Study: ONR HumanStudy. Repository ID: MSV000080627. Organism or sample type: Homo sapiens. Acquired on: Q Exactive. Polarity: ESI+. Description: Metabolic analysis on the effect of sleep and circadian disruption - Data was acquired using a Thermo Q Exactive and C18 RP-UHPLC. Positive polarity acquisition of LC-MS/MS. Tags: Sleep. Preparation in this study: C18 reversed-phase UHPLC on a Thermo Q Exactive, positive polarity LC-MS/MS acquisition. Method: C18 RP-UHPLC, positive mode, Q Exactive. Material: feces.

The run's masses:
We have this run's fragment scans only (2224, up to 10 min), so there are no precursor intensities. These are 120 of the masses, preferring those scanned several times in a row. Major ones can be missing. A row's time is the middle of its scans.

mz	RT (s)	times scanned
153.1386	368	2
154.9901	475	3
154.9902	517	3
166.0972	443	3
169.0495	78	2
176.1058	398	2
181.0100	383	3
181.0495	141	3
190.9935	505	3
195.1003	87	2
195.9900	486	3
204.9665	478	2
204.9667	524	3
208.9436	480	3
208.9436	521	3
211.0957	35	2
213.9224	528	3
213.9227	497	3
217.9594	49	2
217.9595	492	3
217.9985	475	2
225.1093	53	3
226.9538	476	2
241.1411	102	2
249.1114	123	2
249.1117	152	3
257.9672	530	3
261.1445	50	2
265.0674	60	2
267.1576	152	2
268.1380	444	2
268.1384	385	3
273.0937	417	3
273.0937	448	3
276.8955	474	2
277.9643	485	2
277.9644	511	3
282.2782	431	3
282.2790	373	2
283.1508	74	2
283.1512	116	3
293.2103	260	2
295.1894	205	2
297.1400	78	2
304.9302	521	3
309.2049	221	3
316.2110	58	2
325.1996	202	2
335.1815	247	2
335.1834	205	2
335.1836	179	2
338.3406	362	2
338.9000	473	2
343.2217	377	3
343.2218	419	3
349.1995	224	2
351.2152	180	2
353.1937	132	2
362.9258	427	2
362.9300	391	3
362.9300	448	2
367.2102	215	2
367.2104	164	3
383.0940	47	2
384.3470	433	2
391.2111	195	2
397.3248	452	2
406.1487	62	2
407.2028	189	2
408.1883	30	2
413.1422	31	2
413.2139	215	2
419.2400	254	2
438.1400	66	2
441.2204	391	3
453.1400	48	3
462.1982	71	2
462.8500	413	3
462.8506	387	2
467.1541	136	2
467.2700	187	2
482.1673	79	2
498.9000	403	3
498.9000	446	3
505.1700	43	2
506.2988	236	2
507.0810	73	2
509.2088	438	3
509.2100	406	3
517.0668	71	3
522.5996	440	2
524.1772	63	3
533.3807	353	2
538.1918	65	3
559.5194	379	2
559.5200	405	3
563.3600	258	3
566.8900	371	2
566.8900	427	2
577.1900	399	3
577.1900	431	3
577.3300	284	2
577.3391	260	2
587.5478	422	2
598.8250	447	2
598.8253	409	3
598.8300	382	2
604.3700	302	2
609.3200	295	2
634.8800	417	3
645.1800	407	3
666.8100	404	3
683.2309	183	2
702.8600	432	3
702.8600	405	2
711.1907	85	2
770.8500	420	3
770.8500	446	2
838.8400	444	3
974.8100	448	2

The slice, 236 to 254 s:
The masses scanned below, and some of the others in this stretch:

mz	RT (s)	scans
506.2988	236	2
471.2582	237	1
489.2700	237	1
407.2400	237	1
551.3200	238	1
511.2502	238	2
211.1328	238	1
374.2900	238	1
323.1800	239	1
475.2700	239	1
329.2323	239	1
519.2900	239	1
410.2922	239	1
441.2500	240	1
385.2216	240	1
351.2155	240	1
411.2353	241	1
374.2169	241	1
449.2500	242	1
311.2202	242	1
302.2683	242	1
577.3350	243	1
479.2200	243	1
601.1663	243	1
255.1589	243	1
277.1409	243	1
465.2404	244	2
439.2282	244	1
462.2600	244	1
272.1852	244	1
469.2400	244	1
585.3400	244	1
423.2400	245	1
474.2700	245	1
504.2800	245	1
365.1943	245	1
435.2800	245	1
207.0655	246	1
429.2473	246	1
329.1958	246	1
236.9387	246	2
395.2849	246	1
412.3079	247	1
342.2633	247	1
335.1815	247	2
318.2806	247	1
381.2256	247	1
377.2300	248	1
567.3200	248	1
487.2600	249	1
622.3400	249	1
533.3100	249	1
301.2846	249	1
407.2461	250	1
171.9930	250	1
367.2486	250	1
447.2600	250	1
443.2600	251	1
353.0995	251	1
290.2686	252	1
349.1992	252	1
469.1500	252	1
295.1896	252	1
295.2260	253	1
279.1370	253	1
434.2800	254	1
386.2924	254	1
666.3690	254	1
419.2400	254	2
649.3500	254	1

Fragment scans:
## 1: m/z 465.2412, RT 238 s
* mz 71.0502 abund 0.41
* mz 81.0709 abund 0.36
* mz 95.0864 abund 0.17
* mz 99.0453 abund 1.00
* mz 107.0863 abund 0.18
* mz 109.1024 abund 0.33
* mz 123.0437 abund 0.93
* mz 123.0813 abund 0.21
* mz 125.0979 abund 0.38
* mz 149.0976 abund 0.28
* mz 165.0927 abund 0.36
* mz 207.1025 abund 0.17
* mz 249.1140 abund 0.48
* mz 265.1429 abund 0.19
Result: Fragments with one fitting formula: 123.0813 C8H11O+, 107.0863 C8H11+, 95.0864 C7H11+, 81.0709 C6H9+, 71.0502 C4H7O+. No confident formula. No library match.

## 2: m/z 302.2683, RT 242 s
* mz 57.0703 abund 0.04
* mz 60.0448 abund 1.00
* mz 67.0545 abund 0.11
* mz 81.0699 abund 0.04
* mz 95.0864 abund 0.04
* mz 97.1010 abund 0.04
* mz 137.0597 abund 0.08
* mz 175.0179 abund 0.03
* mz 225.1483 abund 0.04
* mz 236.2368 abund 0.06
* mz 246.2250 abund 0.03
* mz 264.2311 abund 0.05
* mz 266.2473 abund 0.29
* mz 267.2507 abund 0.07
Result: Likely formula C17H35NO3 ([M+H]+, ion C17H36NO3+).
Fragment ions: m/z 266.2473 C17H32NO+ (2 H2O lost); m/z 236.2368 C16H30N+; m/z 67.0545 C5H7+; m/z 60.0448 C2H6NO+; m/z 57.0703 C4H9+
Ranked candidates for C17H35NO3 [M+H]+: 0.08 2-dodecyl-5-(hydroxymethyl)pyrrolidine-3,4-diol, CCCCCCCCCCCCC1NC(CO)C(O)C1O; 0.07 CCC(O)CCCCCCCCC1CCC(O)C(CO)N1 (in silico); 0.04 2-(hydroxymethyl)-6-undecylpiperidine-3,4-diol, CCCCCCCCCCCC1CC(O)C(O)C(CO)N1; 0.81 not listed

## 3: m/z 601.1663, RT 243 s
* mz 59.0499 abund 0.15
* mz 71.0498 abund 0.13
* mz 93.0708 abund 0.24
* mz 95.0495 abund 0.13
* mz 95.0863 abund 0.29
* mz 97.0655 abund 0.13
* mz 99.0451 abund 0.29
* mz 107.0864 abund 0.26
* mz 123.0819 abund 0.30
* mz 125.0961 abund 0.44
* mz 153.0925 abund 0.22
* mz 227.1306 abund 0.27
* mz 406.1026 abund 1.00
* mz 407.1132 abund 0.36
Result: Fragments with one fitting formula: 107.0864 C8H11+, 99.0451 C5H7O2+, 97.0655 C6H9O+, 95.0863 C7H11+, 93.0708 C7H9+, 71.0498 C4H7O+, 59.0499 C3H7O+. No confident formula. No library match.

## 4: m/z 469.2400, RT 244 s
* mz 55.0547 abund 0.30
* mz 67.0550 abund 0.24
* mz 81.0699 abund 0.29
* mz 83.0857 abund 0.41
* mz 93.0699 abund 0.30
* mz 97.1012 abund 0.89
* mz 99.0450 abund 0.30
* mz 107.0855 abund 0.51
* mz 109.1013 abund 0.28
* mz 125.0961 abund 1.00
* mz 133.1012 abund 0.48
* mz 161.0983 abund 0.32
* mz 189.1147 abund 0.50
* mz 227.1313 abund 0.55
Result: Ion formula probably C22H38NaO9+.
Fragment ions: m/z 133.1012 C10H13+; m/z 125.0961 C8H13O+; m/z 109.1013 C8H13+; m/z 107.0855 C8H11+; m/z 99.0450 C5H7O2+; m/z 97.1012 C7H13+; m/z 93.0699 C7H9+; m/z 83.0857 C6H11+; m/z 81.0699 C6H9+; m/z 67.0550 C5H7+; m/z 55.0547 C4H7+

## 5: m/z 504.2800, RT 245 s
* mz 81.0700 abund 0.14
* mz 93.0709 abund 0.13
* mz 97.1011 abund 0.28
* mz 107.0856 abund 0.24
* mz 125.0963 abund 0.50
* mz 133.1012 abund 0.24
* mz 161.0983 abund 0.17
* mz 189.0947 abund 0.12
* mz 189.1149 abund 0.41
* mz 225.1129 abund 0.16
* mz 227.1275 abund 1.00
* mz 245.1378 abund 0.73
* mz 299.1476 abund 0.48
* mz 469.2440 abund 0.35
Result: Mass differences fit H2O + NH3 to 469.2440. Fragments with one fitting formula: 133.1012 C10H13+, 107.0856 C8H11+, 97.1011 C7H13+, 93.0709 C7H9+, 81.0700 C6H9+. No confident formula. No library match.

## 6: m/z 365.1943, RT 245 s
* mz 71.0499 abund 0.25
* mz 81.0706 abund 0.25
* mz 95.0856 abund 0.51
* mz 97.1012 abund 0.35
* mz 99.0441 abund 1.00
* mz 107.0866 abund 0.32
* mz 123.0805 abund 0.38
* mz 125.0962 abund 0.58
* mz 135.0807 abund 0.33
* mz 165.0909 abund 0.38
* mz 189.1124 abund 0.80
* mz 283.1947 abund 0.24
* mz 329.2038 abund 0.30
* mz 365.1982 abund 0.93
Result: Ion formula probably C20H29O6+. This spectrum alone may not be enough to confirm it.
Fragment ions: m/z 365.1982 C20H29O6+ (precursor); m/z 189.1124 C9H17O4+ (C11H12O2 lost); m/z 165.0909 C10H13O2+; m/z 135.0807 C9H11O+; m/z 125.0962 C8H13O+; m/z 123.0805 C8H11O+; m/z 107.0866 C8H11+; m/z 99.0441 C5H7O2+; m/z 97.1012 C7H13+; m/z 95.0856 C7H11+; m/z 81.0706 C6H9+; m/z 71.0499 C4H7O+

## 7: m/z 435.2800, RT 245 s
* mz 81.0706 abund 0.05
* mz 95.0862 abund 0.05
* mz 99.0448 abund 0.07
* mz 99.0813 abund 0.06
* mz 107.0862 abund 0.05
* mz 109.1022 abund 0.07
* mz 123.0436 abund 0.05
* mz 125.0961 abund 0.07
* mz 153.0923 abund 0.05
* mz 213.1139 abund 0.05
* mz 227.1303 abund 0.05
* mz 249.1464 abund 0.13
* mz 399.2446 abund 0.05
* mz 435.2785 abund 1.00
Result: Fragments with one fitting formula: 109.1022 C8H13+, 107.0862 C8H11+, 99.0813 C6H11O+, 99.0448 C5H7O2+, 95.0862 C7H11+, 81.0706 C6H9+. No confident formula. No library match.

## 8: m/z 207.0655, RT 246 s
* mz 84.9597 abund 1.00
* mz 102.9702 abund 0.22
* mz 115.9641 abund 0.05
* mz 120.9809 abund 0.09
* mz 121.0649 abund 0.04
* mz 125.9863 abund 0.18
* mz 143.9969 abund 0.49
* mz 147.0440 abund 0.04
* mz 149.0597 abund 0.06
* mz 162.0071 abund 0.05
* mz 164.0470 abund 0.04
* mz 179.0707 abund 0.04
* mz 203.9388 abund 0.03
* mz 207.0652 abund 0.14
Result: Ion formula probably C11H11O4+. Much of the strong signal is not assigned to this ion.

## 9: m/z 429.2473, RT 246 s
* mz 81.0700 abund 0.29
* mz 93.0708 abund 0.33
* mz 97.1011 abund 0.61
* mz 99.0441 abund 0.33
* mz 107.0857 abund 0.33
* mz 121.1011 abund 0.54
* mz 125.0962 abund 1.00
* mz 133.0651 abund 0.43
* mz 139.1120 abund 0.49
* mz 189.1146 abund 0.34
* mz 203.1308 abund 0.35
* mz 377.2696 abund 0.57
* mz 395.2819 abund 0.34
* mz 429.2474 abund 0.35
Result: Composition C22H37O8+; not identified further. A better scan would help confirm this.
Fragment ions: m/z 429.2474 C22H37O8+ (precursor); m/z 139.1120 C9H15O+; m/z 133.0651 C9H9O+; m/z 125.0962 C8H13O+; m/z 121.1011 C9H13+; m/z 107.0857 C8H11+; m/z 99.0441 C5H7O2+; m/z 97.1011 C7H13+; m/z 93.0708 C7H9+; m/z 81.0700 C6H9+

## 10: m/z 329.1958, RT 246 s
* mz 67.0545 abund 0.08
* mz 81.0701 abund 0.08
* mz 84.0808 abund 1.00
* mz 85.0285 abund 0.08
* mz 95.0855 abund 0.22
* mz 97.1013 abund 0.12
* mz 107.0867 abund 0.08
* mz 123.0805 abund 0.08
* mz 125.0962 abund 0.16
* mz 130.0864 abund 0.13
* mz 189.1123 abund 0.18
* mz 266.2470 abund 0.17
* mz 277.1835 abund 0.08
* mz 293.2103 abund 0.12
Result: Fragments with one fitting formula: 107.0867 C8H11+, 97.1013 C7H13+, 95.0855 C7H11+, 85.0285 C4H5O2+, 84.0808 C5H10N+, 81.0701 C6H9+, 67.0545 C5H7+. Commonly read as 84.0808 (lysine or pipecolate immonium), though other structures fit. No confident formula. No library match.

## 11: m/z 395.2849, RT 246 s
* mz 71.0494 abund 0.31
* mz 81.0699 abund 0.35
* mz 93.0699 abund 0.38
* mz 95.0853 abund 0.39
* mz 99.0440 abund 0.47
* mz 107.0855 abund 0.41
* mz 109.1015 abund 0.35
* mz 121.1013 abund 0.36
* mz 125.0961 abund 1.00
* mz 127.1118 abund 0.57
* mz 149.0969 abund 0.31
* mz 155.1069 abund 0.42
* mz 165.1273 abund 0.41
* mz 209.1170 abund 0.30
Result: Fragments with one fitting formula: 149.0969 C10H13O+, 121.1013 C9H13+, 109.1015 C8H13+, 107.0855 C8H11+, 95.0853 C7H11+, 93.0699 C7H9+, 81.0699 C6H9+. No confident formula. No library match.

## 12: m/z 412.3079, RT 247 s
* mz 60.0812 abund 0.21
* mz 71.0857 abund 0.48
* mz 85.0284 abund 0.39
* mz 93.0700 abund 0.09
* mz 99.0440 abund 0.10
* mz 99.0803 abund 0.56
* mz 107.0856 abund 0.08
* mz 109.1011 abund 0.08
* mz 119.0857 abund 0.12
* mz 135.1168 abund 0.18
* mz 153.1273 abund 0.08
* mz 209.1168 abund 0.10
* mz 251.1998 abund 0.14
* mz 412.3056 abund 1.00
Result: A weak lead: CAR 16:2;O, C23H41NO5, [M+H]+.
Fragment ions: m/z 412.3056 C23H42NO5+ (precursor); m/z 251.1998 C16H27O2+ (C7H15NO3 lost); m/z 209.1168 C12H17O3+; m/z 153.1273 C10H17O+; m/z 135.1168 C10H15+; m/z 119.0857 C9H11+; m/z 109.1011 C8H13+; m/z 107.0856 C8H11+; m/z 99.0803 C6H11O+; m/z 99.0440 C5H7O2+; m/z 93.0700 C7H9+; m/z 85.0284 C4H5O2+; m/z 71.0857 C5H11+; m/z 60.0812 C3H10N+

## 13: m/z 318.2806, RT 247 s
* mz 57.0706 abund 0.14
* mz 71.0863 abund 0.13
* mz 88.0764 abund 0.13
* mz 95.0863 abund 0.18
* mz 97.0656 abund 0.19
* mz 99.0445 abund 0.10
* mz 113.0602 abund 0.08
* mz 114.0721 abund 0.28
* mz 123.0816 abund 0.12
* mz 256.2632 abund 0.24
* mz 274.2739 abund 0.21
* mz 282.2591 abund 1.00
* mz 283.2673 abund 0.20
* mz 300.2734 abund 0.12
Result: Mass differences fit 2 H2O to 282.2591. Fragments with one fitting formula: 123.0816 C8H11O+, 97.0656 C6H9O+, 95.0863 C7H11+, 88.0764 C4H10NO+, 71.0863 C5H11+, 57.0706 C4H9+. No confident formula. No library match.

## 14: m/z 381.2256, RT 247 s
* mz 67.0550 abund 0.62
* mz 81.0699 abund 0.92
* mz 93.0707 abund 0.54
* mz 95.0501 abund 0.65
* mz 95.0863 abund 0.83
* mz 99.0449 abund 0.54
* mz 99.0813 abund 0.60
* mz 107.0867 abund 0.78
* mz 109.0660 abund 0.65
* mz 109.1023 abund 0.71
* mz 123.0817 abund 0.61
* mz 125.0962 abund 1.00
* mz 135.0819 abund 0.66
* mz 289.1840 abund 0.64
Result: Fragments with one fitting formula: 123.0817 C8H11O+, 109.1023 C8H13+, 109.0660 C7H9O+, 107.0867 C8H11+, 99.0813 C6H11O+, 99.0449 C5H7O2+, 95.0863 C7H11+, 95.0501 C6H7O+, 93.0707 C7H9+, 81.0699 C6H9+, 67.0550 C5H7+. No confident formula. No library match. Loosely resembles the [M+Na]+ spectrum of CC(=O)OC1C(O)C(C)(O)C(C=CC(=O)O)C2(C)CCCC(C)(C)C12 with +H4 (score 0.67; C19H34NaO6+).

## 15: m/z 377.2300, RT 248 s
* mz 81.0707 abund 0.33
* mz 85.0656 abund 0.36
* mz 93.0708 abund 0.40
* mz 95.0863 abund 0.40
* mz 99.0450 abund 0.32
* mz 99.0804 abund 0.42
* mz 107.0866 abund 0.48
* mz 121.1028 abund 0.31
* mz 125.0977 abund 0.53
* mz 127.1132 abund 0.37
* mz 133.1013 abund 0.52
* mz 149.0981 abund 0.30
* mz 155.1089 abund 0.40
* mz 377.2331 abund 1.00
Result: Likely formula C20H34O5 ([M+Na]+, ion C20H34NaO5+). A better scan would help confirm this.
Fragment ions: m/z 377.2331 C20H34NaO5+ (precursor); m/z 133.1013 C10H13+; m/z 107.0866 C8H11+; m/z 99.0804 C6H11O+; m/z 99.0450 C5H7O2+; m/z 95.0863 C7H11+; m/z 93.0708 C7H9+; m/z 85.0656 C5H9O+; m/z 81.0707 C6H9+

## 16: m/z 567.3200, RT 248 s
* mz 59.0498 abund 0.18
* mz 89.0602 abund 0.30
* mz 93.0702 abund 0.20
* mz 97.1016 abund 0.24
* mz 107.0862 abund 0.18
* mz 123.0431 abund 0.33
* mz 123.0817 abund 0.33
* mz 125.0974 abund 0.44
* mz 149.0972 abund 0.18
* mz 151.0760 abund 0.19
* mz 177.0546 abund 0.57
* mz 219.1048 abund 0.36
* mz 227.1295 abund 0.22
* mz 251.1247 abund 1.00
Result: Fragments with one fitting formula: 149.0972 C10H13O+, 123.0817 C8H11O+, 107.0862 C8H11+, 97.1016 C7H13+, 93.0702 C7H9+, 89.0602 C4H9O2+, 59.0498 C3H7O+. Commonly read as 89.0602 (polyethylene glycol unit), though other structures fit. No confident formula. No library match.

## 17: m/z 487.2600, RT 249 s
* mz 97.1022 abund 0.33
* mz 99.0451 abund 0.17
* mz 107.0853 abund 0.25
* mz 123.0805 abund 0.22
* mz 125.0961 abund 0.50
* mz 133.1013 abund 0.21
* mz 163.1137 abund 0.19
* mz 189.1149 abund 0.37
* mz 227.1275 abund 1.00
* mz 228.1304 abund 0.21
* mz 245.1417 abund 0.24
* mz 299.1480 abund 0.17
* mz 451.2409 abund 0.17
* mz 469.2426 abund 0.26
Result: Mass differences fit 2 H2O to 451.2409. Fragments with one fitting formula: 133.1013 C10H13+, 107.0853 C8H11+, 99.0451 C5H7O2+, 97.1022 C7H13+. No confident formula. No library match.

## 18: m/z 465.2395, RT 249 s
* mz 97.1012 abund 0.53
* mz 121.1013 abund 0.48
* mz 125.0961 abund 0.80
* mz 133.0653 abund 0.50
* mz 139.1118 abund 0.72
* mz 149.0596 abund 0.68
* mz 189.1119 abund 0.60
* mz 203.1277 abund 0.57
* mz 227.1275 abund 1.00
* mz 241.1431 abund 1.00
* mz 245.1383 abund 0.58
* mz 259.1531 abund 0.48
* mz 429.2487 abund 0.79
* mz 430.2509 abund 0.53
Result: Fragments with one fitting formula: 121.1013 C9H13+, 97.1012 C7H13+. No confident formula. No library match.

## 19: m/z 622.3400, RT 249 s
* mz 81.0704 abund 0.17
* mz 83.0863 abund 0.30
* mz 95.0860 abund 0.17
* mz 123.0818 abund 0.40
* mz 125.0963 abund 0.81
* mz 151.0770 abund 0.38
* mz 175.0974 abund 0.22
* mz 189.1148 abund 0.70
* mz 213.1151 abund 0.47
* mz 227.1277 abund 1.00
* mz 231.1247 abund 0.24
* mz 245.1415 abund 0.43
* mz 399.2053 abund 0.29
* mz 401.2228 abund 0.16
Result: Fragments with one fitting formula: 95.0860 C7H11+, 83.0863 C6H11+, 81.0704 C6H9+. No confident formula. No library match.

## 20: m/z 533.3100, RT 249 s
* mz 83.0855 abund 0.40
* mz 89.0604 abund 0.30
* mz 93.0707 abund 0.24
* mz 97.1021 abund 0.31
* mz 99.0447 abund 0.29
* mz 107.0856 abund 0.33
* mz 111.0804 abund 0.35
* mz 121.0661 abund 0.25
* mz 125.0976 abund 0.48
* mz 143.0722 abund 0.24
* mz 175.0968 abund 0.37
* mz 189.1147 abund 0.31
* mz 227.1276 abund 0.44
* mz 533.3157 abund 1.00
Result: Fragments with one fitting formula: 107.0856 C8H11+, 99.0447 C5H7O2+, 97.1021 C7H13+, 93.0707 C7H9+, 89.0604 C4H9O2+, 83.0855 C6H11+. Commonly read as 89.0604 (polyethylene glycol unit), though other structures fit. No confident formula. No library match.

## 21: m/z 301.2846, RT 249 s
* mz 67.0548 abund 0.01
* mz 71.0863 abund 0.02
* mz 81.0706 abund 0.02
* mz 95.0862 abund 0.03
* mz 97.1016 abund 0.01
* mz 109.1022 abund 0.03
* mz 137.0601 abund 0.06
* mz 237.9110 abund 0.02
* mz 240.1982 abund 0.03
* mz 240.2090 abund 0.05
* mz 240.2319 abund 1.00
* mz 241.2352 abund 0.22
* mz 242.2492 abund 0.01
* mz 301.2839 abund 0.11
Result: Likely lauramidopropyl dimethylamine oxide, CCCCCCCCCCCC(=O)NCCC[N+](C)(C)[O-] or a close isomer (C17H36N2O2, [M+H]+).
Fragment ions: m/z 301.2839 C17H37N2O2+ (precursor); m/z 240.2319 C15H30NO+ (C2H7NO lost)

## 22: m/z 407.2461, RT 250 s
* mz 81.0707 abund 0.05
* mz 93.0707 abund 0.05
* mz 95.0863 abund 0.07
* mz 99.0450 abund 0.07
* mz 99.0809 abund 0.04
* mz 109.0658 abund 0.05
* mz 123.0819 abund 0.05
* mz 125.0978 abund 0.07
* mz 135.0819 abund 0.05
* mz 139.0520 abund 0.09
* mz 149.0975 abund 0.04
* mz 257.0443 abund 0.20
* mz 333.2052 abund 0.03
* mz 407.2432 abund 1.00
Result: Fragments with one fitting formula: 109.0658 C7H9O+, 99.0450 C5H7O2+, 95.0863 C7H11+, 93.0707 C7H9+, 81.0707 C6H9+. No confident formula. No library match.

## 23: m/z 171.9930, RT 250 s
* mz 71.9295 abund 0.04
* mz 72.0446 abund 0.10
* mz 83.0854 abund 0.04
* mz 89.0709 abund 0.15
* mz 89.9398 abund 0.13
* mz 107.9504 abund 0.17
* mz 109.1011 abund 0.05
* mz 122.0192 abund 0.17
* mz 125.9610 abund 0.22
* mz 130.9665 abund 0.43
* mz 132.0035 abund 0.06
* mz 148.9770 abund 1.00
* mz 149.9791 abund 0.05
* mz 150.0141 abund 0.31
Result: Reads as inorganic or metal-containing ion.

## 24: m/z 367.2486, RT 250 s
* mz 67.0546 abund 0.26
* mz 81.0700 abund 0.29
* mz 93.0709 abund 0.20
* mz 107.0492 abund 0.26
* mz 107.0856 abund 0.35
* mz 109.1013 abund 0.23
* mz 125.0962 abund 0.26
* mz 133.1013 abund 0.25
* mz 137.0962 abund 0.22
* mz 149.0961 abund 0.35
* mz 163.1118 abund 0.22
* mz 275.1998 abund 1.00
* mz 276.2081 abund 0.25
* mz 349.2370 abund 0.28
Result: A weak lead: MG 18:4;O, C21H34O5, [M+H]+.
Fragment ions: m/z 349.2370 C21H33O4+ (H2O lost); m/z 276.2081 C18H28O2+•; m/z 275.1998 C18H27O2+ (C3H8O3 lost); m/z 163.1118 C11H15O+; m/z 149.0961 C10H13O+; m/z 137.0962 C9H13O+; m/z 133.1013 C10H13+; m/z 125.0962 C8H13O+; m/z 109.1013 C8H13+; m/z 107.0856 C8H11+; m/z 107.0492 C7H7O+; m/z 93.0709 C7H9+; m/z 81.0700 C6H9+; m/z 67.0546 C5H7+

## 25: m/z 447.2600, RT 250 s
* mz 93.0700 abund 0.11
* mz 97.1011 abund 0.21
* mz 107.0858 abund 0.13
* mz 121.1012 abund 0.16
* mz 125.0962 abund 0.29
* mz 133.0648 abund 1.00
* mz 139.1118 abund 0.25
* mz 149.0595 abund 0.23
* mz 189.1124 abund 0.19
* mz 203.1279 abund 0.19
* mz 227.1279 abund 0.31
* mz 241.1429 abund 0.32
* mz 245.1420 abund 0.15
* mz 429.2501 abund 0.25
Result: Ion formula probably C22H39O9+.
Fragment ions: m/z 429.2501 C22H37O8+ (H2O lost); m/z 241.1429 C13H21O4+; m/z 227.1279 C12H19O4+; m/z 203.1279 C10H19O4+; m/z 189.1124 C9H17O4+; m/z 149.0595 C9H9O2+; m/z 139.1118 C9H15O+; m/z 133.0648 C9H9O+; m/z 125.0962 C8H13O+; m/z 121.1012 C9H13+; m/z 107.0858 C8H11+; m/z 97.1011 C7H13+; m/z 93.0700 C7H9+

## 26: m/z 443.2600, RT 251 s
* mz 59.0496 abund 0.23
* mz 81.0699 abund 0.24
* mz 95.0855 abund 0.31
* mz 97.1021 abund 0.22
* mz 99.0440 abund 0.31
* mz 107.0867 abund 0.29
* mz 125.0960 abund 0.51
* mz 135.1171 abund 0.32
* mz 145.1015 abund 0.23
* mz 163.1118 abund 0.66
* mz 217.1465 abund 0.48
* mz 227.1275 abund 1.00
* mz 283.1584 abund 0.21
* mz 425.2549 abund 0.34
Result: Ion formula probably C23H39O8+.
Fragment ions: m/z 425.2549 C23H37O7+ (H2O lost); m/z 227.1275 C12H19O4+; m/z 163.1118 C11H15O+; m/z 145.1015 C11H13+; m/z 135.1171 C10H15+; m/z 125.0960 C8H13O+; m/z 107.0867 C8H11+; m/z 99.0440 C5H7O2+; m/z 97.1021 C7H13+; m/z 95.0855 C7H11+; m/z 81.0699 C6H9+; m/z 59.0496 C3H7O+

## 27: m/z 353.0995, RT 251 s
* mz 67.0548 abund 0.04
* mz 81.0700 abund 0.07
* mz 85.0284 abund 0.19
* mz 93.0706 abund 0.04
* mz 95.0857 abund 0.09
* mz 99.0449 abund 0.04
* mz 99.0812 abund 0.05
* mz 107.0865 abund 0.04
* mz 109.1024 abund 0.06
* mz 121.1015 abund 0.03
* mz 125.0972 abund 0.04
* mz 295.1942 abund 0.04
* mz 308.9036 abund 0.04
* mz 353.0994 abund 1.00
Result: Ion formula probably C18H18NaO6+.
Fragment ions: m/z 353.0994 C18H18NaO6+ (precursor); m/z 125.0972 C8H13O+; m/z 121.1015 C9H13+; m/z 109.1024 C8H13+; m/z 107.0865 C8H11+; m/z 99.0812 C6H11O+; m/z 99.0449 C5H7O2+; m/z 95.0857 C7H11+; m/z 93.0706 C7H9+; m/z 85.0284 C4H5O2+; m/z 81.0700 C6H9+; m/z 67.0548 C5H7+

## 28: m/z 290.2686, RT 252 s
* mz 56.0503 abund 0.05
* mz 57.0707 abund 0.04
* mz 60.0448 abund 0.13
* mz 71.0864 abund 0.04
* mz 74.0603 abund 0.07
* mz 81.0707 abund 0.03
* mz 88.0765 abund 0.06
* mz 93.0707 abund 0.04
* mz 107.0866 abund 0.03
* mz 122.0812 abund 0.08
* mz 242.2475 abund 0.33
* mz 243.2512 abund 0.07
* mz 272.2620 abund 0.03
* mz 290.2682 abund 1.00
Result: Ion formula probably C16H36NO3+.
Fragment ions: m/z 290.2682 C16H36NO3+ (precursor); m/z 242.2475 C15H32NO+ (CH4O2 lost); m/z 122.0812 C4H12NO3+ (C12H24 lost); m/z 107.0866 C8H11+; m/z 93.0707 C7H9+; m/z 88.0765 C4H10NO+; m/z 81.0707 C6H9+; m/z 74.0603 C3H8NO+; m/z 71.0864 C5H11+; m/z 60.0448 C2H6NO+; m/z 57.0707 C4H9+; m/z 56.0503 C3H6N+

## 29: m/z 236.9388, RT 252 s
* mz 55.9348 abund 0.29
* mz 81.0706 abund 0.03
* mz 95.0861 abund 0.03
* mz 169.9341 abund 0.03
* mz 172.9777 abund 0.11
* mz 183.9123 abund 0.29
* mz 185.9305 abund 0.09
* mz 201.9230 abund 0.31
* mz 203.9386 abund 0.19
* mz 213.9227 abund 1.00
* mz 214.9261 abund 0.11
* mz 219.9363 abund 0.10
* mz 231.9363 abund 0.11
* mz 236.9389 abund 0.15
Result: Reads as inorganic or metal-containing ion.

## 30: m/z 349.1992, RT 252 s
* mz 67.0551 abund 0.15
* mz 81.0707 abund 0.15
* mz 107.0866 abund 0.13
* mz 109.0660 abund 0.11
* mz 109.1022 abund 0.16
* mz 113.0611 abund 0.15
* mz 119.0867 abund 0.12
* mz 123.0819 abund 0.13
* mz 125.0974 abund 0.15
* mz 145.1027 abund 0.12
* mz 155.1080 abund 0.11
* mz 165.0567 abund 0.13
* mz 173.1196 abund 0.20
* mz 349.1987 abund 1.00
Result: Composition C20H29O5+; not identified further. Possibly formed in the source.
Fragment ions: m/z 349.1987 C20H29O5+ (precursor); m/z 119.0867 C9H11+; m/z 109.1022 C8H13+; m/z 109.0660 C7H9O+; m/z 107.0866 C8H11+; m/z 81.0707 C6H9+; m/z 67.0551 C5H7+

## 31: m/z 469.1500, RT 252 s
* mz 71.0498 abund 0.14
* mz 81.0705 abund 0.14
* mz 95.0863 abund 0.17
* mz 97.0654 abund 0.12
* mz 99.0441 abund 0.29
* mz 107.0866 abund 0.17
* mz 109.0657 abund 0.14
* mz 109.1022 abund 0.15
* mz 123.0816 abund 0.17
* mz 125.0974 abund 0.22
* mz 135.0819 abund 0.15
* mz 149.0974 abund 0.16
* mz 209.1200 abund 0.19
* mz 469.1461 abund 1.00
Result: Fragments with one fitting formula: 123.0816 C8H11O+, 109.1022 C8H13+, 109.0657 C7H9O+, 107.0866 C8H11+, 97.0654 C6H9O+, 95.0863 C7H11+, 81.0705 C6H9+, 71.0498 C4H7O+. No confident formula. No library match.

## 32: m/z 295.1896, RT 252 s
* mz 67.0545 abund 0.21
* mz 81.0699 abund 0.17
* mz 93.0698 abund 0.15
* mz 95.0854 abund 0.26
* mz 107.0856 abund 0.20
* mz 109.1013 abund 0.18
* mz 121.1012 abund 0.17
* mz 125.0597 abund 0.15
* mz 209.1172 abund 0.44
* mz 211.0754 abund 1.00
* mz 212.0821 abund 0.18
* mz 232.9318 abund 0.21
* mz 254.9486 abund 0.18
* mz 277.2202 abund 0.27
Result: Likely formula C17H26O4 ([M+H]+, ion C17H27O4+).
Fragment ions: m/z 209.1172 C12H17O3+ (C5H10O lost); m/z 125.0597 C7H9O2+ (C10H18O2 lost); m/z 121.1012 C9H13+ (C8H14O4 lost); m/z 109.1013 C8H13+ (C9H14O4 lost); m/z 107.0856 C8H11+ (C9H16O4 lost); m/z 95.0854 C7H11+; m/z 93.0698 C7H9+; m/z 81.0699 C6H9+; m/z 67.0545 C5H7+

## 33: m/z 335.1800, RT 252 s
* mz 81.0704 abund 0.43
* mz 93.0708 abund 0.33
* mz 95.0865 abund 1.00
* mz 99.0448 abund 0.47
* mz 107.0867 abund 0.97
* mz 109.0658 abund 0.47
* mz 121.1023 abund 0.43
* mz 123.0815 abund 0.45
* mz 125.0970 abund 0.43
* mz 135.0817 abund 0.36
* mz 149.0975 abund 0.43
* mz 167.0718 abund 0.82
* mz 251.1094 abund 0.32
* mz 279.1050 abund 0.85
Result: Fragments with one fitting formula: 125.0970 C8H13O+, 123.0815 C8H11O+, 121.1023 C9H13+, 109.0658 C7H9O+, 107.0867 C8H11+, 99.0448 C5H7O2+, 95.0865 C7H11+, 93.0708 C7H9+, 81.0704 C6H9+. No confident formula. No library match.

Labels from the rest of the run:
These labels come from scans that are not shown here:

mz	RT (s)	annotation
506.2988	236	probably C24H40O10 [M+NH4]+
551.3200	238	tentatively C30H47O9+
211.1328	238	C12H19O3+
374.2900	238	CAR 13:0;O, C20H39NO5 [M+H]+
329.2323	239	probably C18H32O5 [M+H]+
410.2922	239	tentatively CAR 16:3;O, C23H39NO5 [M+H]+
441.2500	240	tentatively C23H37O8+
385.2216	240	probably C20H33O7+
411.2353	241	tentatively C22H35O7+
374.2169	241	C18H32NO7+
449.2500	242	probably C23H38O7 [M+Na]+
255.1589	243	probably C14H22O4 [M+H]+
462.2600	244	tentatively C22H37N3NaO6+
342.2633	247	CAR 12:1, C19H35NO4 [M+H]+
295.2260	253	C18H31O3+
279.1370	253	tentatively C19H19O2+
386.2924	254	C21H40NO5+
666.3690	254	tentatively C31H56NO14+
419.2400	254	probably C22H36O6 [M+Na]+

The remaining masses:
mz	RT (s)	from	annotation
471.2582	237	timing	probably [M+H-H2O]+ of the molecule that gives 506.2988 (C24H40O10)
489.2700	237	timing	probably [M+H]+ of the molecule that gives 506.2988 (C24H40O10)
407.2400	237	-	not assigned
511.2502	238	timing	probably [M+Na]+ of the molecule that gives 506.2988 (C24H40O10)
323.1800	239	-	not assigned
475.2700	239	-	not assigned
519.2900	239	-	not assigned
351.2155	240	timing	probably [M+Na]+ of the molecule that gives 329.2323 (C18H32O5)
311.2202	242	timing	probably [M+H-H2O]+ of the molecule that gives 329.2323 (C18H32O5)
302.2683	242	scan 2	probably C17H35NO3 [M+H]+
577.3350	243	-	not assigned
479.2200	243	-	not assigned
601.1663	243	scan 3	not assigned
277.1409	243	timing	probably [M+Na]+ of the molecule that gives 255.1589 (C14H22O4)
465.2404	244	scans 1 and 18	not assigned
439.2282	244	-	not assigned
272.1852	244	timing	probably [M+NH4]+ of the molecule that gives 255.1589 (C14H22O4)
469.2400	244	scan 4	tentatively C22H38NaO9+
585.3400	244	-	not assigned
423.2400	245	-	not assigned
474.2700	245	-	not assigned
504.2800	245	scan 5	not assigned
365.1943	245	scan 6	tentatively C20H29O6+
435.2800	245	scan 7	not assigned
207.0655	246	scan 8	tentatively C11H11O4+ (the spectrum may be mixed)
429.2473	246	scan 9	probably C22H37O8+
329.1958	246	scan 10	not assigned
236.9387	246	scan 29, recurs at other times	probably an inorganic or metal-containing ion (perhaps background, or a peak's tail)
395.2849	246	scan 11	not assigned
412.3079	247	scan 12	tentatively CAR 16:2;O, C23H41NO5 [M+H]+
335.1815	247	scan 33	not assigned
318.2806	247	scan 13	not assigned
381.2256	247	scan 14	not assigned
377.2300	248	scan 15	probably C20H34O5 [M+Na]+
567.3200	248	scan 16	not assigned
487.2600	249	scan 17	not assigned
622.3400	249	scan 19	not assigned
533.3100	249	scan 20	not assigned
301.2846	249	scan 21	likely lauramidopropyl dimethylamine oxide or an isomer, C17H36N2O2 [M+H]+, usually a lab contaminant
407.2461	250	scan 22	not assigned
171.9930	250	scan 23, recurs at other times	probably an inorganic or metal-containing ion (perhaps background, or a peak's tail)
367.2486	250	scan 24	tentatively MG 18:4;O, C21H34O5 [M+H]+
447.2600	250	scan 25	tentatively C22H39O9+
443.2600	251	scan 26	tentatively C23H39O8+
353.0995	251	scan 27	tentatively C18H18NaO6+
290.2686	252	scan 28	tentatively C16H36NO3+
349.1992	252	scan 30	probably C20H29O5+
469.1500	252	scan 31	not assigned
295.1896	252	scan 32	probably C17H26O4 [M+H]+
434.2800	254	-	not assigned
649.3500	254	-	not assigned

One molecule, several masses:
- At 236 s, 4 masses probably come from one molecule, C24H40O10: 506.2988 [M+NH4]+, 489.2700 [M+H]+, 511.2502 [M+Na]+ and 471.2582 [M+H-H2O]+.
- At 239 s, 3 masses probably come from one molecule, C18H32O5: 329.2323 [M+H]+, 351.2155 [M+Na]+ and 311.2202 [M+H-H2O]+.
- At 243 s, 3 masses probably come from one molecule, C14H22O4: 255.1589 [M+H]+, 277.1409 [M+Na]+ and 272.1852 [M+NH4]+.